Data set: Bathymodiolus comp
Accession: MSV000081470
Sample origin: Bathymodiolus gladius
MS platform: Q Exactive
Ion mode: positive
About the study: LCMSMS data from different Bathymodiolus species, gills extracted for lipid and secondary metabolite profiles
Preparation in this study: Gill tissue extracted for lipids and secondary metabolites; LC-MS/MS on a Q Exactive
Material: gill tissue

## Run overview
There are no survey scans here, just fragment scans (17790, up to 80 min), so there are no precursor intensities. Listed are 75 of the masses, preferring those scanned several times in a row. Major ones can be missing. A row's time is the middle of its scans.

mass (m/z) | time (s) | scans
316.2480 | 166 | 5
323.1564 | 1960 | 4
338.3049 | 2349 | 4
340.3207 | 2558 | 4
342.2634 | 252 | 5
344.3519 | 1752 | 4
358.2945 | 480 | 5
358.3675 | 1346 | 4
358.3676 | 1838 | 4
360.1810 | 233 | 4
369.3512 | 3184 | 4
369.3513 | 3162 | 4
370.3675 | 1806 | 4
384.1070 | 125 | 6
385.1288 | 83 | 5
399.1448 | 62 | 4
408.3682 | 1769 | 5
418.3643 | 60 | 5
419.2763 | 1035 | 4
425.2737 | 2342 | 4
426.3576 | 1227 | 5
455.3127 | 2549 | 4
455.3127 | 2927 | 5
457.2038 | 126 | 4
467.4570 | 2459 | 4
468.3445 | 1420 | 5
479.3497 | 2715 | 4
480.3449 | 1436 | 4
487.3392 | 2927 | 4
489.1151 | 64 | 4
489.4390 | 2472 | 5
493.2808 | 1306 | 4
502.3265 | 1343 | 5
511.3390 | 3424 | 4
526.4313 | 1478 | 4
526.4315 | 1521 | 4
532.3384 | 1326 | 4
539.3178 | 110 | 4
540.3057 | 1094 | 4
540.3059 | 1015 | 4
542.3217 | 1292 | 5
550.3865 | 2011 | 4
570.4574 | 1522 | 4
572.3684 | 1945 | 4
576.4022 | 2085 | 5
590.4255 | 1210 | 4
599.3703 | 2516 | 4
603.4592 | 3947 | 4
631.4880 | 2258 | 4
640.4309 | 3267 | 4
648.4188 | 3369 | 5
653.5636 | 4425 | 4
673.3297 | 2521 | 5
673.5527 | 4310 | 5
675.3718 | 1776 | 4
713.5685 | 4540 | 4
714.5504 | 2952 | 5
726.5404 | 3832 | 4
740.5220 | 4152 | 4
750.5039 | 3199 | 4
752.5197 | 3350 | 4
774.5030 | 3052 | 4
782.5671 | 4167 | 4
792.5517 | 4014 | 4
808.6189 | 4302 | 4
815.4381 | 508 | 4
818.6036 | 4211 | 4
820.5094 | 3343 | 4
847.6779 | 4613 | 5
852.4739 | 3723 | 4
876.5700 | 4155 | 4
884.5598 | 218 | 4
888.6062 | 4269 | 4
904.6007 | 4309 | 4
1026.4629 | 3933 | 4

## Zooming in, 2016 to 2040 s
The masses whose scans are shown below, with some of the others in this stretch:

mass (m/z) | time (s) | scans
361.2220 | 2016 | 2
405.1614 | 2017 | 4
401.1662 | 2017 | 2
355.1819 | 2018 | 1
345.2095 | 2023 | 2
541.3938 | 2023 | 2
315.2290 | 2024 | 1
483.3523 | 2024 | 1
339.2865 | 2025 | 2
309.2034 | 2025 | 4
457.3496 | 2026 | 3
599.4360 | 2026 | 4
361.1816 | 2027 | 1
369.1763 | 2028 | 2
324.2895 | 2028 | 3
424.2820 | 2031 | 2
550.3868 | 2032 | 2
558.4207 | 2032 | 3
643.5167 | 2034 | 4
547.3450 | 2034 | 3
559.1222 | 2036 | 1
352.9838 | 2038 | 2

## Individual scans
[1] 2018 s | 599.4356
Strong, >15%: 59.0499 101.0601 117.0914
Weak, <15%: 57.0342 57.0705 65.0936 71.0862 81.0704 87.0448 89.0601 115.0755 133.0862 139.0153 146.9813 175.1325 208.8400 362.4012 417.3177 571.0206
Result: Tentatively CC(O)COC(C)COC(C)COC(C)COC(C)COCC(C)OCC(C)OCC(C)OCC(C)OCC(C)O or a related isomer (C30H62O11, [M+H]+). Class: Organooxygen compounds.
Fragment ions:
  117.0914 C6H13O2+
  101.0601 C5H9O2+
  89.0601 C4H9O2+
  59.0499 C3H7O+
  57.0342 C3H5O+

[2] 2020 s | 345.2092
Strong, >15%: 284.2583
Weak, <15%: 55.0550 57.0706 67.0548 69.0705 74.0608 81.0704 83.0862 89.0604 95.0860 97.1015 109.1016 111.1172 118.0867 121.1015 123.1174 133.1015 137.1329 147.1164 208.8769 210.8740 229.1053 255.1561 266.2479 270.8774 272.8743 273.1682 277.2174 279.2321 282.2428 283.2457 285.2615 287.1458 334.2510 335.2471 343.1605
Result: Low-mass fragments fit 109.1016 C8H13+, 97.1015 C7H13+, 95.0860 C7H11+, 83.0862 C6H11+, 81.0704 C6H9+, 69.0705 C5H9+, 67.0548 C5H7+. No confident formula. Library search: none.

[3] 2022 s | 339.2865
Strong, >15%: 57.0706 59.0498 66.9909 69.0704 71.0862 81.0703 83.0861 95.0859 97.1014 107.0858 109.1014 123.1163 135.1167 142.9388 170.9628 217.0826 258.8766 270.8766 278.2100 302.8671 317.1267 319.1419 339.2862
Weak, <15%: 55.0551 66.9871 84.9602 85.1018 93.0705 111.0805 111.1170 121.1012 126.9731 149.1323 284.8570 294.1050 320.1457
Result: Low-mass fragments fit 135.1167 C10H15+, 121.1012 C9H13+, 111.1170 C8H15+, 111.0805 C7H11O+, 109.1014 C8H13+, 107.0858 C8H11+, 97.1014 C7H13+, 95.0859 C7H11+, 93.0705 C7H9+, 85.1018 C6H13+, 83.0861 C6H11+, 81.0703 C6H9+, 71.0862 C5H11+, 69.0704 C5H9+, 59.0498 C3H7O+, 57.0706 C4H9+. No confident formula. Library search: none.

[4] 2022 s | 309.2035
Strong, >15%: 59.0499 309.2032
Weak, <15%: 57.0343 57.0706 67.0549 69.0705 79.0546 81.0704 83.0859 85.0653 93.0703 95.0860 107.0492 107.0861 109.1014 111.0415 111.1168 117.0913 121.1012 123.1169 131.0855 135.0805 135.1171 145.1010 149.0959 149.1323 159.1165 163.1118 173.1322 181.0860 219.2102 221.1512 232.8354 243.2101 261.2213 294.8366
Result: C16H30NaO4+; most likely C16H30O4 as [M+Na]+. No structure assigned.
Fragment ions:
  309.2032 precursor
  221.1512 C12H22NaO2+
  173.1322 C13H17+
  163.1118 C11H15O+
  159.1165 C12H15+
  149.1323 C11H17+
  149.0959 C10H13O+
  145.1010 C11H13+
  135.1171 C10H15+
  123.1169 C9H15+
  121.1012 C9H13+
  117.0913 C6H13O2+
  111.1168 C8H15+
  111.0415 C4H8NaO2+
  109.1014 C8H13+
  107.0861 C8H11+
  95.0860 C7H11+
  93.0703 C7H9+
  83.0859 C6H11+
  81.0704 C6H9+
  69.0705 C5H9+
  67.0549 C5H7+
  59.0499 C3H7O+
  57.0706 C4H9+
  57.0343 C3H5O+
Ranked candidates for C16H30O4 [M+Na]+:
  15% 3-butanoyloxydodecanoic acid, CCCCCCCCCC(CC(=O)O)OC(=O)CCC
  3% CCCCCCCCCCC(OC(=O)CCC)C(=O)O (in silico)
  82% not listed

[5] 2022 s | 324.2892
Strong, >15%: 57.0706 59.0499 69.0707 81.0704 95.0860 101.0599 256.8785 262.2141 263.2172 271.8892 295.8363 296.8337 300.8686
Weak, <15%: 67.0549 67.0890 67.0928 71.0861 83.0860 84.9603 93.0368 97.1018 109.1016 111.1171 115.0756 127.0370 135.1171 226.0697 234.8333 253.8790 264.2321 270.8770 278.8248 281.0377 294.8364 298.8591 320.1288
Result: Ion formula probably C20H38NO2+.

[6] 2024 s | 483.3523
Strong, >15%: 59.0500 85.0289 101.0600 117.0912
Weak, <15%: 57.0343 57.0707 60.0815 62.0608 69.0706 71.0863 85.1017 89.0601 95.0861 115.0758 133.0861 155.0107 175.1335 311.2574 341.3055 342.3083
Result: [M+H]+ of C24H50O9; probably PPG (8), CC(O)COC(C)COC(C)COC(C)COC(C)COC(C)COC(C)COC(C)CO or a near isomer. Class: Organooxygen compounds.
Fragment ions:
  341.3055 C21H41O3+
  133.0861 C6H13O3+
  117.0912 C6H13O2+
  101.0600 C5H9O2+
  89.0601 C4H9O2+
  85.0289 C4H5O2+
  71.0863 C5H11+
  59.0500 C3H7O+
  57.0343 C3H5O+
Ranked candidates for C24H50O9 [M+H]+:
  21% PPG (8), CC(O)COC(C)COC(C)COC(C)COC(C)COC(C)COC(C)COC(C)CO
  13% CC(O)COC(C)COC(C)COC(C)COCC(C)OCC(C)OCC(C)OCC(C)O
  66% not listed

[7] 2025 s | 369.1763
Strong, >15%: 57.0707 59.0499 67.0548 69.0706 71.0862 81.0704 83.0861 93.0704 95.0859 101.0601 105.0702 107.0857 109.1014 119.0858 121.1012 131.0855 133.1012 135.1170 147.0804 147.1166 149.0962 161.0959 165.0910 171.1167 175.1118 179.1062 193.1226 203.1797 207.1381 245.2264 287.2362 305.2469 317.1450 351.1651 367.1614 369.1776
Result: Low-mass fragments fit 149.0962 C10H13O+, 147.0804 C10H11O+, 135.1170 C10H15+, 133.1012 C10H13+, 131.0855 C10H11+, 121.1012 C9H13+, 119.0858 C9H11+, 109.1014 C8H13+, 107.0857 C8H11+, 105.0702 C8H9+, 101.0601 C5H9O2+, 95.0859 C7H11+, 93.0704 C7H9+, 83.0861 C6H11+, 81.0704 C6H9+, 71.0862 C5H11+, 69.0706 C5H9+, 67.0548 C5H7+, 59.0499 C3H7O+. No confident formula. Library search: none.

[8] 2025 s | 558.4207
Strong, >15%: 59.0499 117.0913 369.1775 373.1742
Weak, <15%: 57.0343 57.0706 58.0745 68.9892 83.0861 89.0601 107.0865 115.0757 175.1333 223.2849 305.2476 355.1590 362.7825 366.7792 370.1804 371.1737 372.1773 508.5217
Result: Tentatively PPG (9), CC(O)COC(C)COC(C)COC(C)COC(C)COC(C)COC(C)COC(C)COC(C)CO (C27H56O10, [M+NH4]+). Class: Organooxygen compounds.
Fragment ions:
  305.2476 C20H33O2+
  117.0913 C6H13O2+
  115.0757 C6H11O2+
  89.0601 C4H9O2+
  59.0499 C3H7O+
  57.0343 C3H5O+
Ranked candidates for C27H56O10 [M+NH4]+:
  55% PPG (9), CC(O)COC(C)COC(C)COC(C)COC(C)COC(C)COC(C)COC(C)COC(C)CO
  45% not listed

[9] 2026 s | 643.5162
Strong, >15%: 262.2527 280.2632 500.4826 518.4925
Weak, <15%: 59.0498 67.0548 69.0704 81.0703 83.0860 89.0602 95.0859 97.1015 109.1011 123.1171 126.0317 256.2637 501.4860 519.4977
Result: Tentatively CCCCCCCCCC=CCCC=CC(O)C(COP(=O)(O)CCN)NC(=O)CCCCCCCCCCCCCCC or a related isomer (C36H71N2O5P, [M+H]+). Class: Sphingolipids.
Fragment ions:
  500.4826 C34H62NO+
  280.2632 C18H34NO+
  262.2527 C18H32N+
  256.2637 C16H34NO+
  109.1011 C8H13+
  95.0859 C7H11+
  81.0703 C6H9+
  67.0548 C5H7+
  59.0498 C3H7O+
Ranked candidates for C36H71N2O5P [M+H]+:
  38% CCCCCCCCCC=CCCC=CC(O)C(COP(=O)(O)CCN)NC(=O)CCCCCCCCCCCCCCC
  62% not listed

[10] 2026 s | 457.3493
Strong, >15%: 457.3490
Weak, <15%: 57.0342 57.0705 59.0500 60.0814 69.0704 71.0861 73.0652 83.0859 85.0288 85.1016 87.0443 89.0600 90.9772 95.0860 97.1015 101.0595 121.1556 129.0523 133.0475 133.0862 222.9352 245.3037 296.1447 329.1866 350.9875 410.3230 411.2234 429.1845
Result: Ion formula probably C24H50NaO6+. This scan alone may not settle the call.
Fragment ions:
  457.3490 precursor
  129.0523 C4H10NaO3+
  101.0595 C5H9O2+
  97.1015 C7H13+
  95.0860 C7H11+
  87.0443 C4H7O2+
  85.1016 C6H13+
  85.0288 C4H5O2+
  83.0859 C6H11+
  73.0652 C4H9O+
  71.0861 C5H11+
  69.0704 C5H9+
  59.0500 C3H7O+
  57.0705 C4H9+
  57.0342 C3H5O+

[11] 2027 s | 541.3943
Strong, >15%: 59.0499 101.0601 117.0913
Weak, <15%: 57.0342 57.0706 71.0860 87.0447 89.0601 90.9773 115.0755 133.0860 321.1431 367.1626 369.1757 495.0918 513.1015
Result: Tentatively PPG (9), CC(O)COC(C)COC(C)COC(C)COC(C)COC(C)COC(C)COC(C)COC(C)CO (C27H56O10, [M+H]+). Class: Organooxygen compounds.
Fragment ions:
  133.0860 C6H13O3+
  117.0913 C6H13O2+
  101.0601 C5H9O2+
  89.0601 C4H9O2+
  59.0499 C3H7O+
  57.0342 C3H5O+
Ranked candidates for C27H56O10 [M+H]+:
  61% PPG (9), CC(O)COC(C)COC(C)COC(C)COC(C)COC(C)COC(C)COC(C)COC(C)CO
  39% not listed

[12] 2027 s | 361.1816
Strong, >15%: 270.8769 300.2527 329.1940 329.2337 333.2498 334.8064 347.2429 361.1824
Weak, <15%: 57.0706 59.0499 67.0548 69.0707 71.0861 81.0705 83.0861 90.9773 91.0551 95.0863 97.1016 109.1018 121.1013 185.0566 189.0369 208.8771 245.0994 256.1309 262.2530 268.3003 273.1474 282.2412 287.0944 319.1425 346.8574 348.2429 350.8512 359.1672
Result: Low-mass fragments fit 97.1016 C7H13+, 95.0863 C7H11+, 83.0861 C6H11+, 81.0705 C6H9+, 71.0861 C5H11+, 67.0548 C5H7+. No confident formula. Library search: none.

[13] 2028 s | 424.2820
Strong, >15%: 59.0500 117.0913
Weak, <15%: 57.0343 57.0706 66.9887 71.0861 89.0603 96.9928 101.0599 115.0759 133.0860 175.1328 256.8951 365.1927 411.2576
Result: Low-mass fragments fit 133.0860 C6H13O3+, 117.0913 C6H13O2+, 101.0599 C5H9O2+, 89.0603 C4H9O2+, 57.0706 C4H9+. No confident formula. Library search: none.

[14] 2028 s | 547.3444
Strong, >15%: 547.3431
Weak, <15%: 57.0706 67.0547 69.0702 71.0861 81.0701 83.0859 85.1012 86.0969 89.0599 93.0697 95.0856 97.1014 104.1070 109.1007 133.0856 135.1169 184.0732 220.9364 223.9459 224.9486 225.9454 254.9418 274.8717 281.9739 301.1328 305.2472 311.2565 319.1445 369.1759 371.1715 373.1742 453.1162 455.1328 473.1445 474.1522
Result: Low-mass fragments fit 135.1169 C10H15+, 104.1070 C5H14NO+, 97.1014 C7H13+, 95.0856 C7H11+, 93.0697 C7H9+, 89.0599 C4H9O2+, 86.0969 C5H12N+, 85.1012 C6H13+, 83.0859 C6H11+, 81.0701 C6H9+, 71.0861 C5H11+, 69.0702 C5H9+, 67.0547 C5H7+. No confident formula. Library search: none.

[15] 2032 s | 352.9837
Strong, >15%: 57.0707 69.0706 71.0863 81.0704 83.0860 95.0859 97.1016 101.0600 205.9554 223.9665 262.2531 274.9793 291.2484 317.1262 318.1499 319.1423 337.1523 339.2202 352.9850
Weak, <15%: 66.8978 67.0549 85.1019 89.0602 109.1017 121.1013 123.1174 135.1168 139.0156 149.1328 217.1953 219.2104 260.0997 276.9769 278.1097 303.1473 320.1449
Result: Low-mass fragments fit 149.1328 C11H17+, 135.1168 C10H15+, 123.1174 C9H15+, 121.1013 C9H13+, 109.1017 C8H13+, 101.0600 C5H9O2+, 97.1016 C7H13+, 95.0859 C7H11+, 89.0602 C4H9O2+, 85.1019 C6H13+, 83.0860 C6H11+, 81.0704 C6H9+, 69.0706 C5H9+, 67.0549 C5H7+. No confident formula. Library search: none.

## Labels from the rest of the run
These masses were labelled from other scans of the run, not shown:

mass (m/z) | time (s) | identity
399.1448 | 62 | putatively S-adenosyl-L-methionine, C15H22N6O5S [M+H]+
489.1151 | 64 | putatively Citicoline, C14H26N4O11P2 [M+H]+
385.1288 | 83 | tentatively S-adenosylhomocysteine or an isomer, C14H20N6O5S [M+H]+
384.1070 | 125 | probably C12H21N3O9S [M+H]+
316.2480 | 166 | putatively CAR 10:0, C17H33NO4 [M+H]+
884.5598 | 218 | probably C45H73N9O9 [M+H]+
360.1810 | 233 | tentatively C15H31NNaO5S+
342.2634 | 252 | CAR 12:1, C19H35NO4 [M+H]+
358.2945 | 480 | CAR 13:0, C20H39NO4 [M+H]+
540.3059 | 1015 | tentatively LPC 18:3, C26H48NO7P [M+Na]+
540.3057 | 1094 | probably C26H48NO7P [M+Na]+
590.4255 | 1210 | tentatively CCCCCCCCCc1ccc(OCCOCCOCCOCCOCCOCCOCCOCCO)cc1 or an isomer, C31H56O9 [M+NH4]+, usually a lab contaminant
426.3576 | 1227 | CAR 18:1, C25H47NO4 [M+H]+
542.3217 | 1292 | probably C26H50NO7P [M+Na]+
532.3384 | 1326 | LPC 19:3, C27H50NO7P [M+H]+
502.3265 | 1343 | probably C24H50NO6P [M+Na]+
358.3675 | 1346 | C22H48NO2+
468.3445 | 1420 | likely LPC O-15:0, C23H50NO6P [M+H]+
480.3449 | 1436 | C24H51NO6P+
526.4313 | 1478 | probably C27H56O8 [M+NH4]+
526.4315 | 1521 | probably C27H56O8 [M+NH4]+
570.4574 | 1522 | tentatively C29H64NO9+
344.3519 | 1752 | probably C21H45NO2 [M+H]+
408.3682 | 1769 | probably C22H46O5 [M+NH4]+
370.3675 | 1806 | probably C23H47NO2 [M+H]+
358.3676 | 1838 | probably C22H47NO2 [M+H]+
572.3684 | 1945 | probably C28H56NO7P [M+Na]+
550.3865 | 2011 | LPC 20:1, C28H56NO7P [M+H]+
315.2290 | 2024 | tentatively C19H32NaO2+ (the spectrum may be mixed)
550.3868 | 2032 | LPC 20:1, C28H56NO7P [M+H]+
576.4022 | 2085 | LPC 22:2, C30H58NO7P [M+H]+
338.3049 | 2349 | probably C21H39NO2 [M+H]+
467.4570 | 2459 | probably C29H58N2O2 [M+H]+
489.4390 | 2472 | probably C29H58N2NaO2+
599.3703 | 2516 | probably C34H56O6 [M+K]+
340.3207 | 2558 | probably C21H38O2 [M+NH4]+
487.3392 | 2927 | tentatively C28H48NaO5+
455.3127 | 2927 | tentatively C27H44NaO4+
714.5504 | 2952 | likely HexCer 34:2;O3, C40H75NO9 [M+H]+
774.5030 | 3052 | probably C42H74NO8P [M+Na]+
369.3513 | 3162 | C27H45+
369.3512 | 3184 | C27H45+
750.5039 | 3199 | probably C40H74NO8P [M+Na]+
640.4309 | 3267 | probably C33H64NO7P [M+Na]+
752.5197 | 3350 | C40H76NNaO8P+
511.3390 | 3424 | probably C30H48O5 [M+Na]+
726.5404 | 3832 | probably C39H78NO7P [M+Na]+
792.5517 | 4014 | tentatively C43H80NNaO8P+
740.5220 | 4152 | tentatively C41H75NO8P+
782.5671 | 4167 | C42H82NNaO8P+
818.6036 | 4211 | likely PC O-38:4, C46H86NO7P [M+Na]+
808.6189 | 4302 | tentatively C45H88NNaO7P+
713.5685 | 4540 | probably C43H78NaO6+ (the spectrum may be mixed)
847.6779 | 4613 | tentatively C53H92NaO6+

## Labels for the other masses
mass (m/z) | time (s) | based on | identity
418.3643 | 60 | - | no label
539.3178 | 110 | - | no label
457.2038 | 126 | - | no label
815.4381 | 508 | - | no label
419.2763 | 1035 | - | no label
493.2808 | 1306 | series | probably an ethoxylated polymer, in a series 44.026 Da apart in neutral mass
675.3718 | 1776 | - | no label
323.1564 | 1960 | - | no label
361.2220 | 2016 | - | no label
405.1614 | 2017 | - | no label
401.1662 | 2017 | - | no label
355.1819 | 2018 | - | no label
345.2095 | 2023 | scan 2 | no label
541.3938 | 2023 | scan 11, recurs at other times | tentatively PPG (9), C27H56O10 [M+H]+, usually a lab contaminant (perhaps background, or a peak's tail)
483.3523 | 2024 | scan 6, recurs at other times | likely PPG (8) or an isomer, C24H50O9 [M+H]+, usually a lab contaminant (perhaps background, or a peak's tail)
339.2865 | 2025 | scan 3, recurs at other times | no label (perhaps background, or a peak's tail)
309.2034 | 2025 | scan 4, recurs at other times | probably C16H30O4 [M+Na]+ (perhaps background, or a peak's tail)
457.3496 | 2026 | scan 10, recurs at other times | tentatively C24H50NaO6+ (perhaps background, or a peak's tail)
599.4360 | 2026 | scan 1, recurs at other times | tentatively CC(O)COC(C)COC(C)COC(C)COC(C)COCC(C)OCC(C)OCC(C)OCC(C)OCC(C)O or an isomer, C30H62O11 [M+H]+, usually a lab contaminant (perhaps background, or a peak's tail)
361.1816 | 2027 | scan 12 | no label
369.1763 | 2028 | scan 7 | no label
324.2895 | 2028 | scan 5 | tentatively C20H38NO2+
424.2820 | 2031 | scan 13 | no label
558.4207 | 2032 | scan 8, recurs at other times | tentatively PPG (9), C27H56O10 [M+NH4]+, usually a lab contaminant (perhaps background, or a peak's tail)
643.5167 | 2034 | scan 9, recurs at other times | tentatively CCCCCCCCCC=CCCC=CC(O)C(COP(=O)(O)CCN)NC(=O)CCCCCCCCCCCCCCC or an isomer, C36H71N2O5P [M+H]+ (perhaps background, or a peak's tail)
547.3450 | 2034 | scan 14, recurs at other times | no label (perhaps background, or a peak's tail)
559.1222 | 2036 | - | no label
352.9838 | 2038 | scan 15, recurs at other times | no label (perhaps background, or a peak's tail)
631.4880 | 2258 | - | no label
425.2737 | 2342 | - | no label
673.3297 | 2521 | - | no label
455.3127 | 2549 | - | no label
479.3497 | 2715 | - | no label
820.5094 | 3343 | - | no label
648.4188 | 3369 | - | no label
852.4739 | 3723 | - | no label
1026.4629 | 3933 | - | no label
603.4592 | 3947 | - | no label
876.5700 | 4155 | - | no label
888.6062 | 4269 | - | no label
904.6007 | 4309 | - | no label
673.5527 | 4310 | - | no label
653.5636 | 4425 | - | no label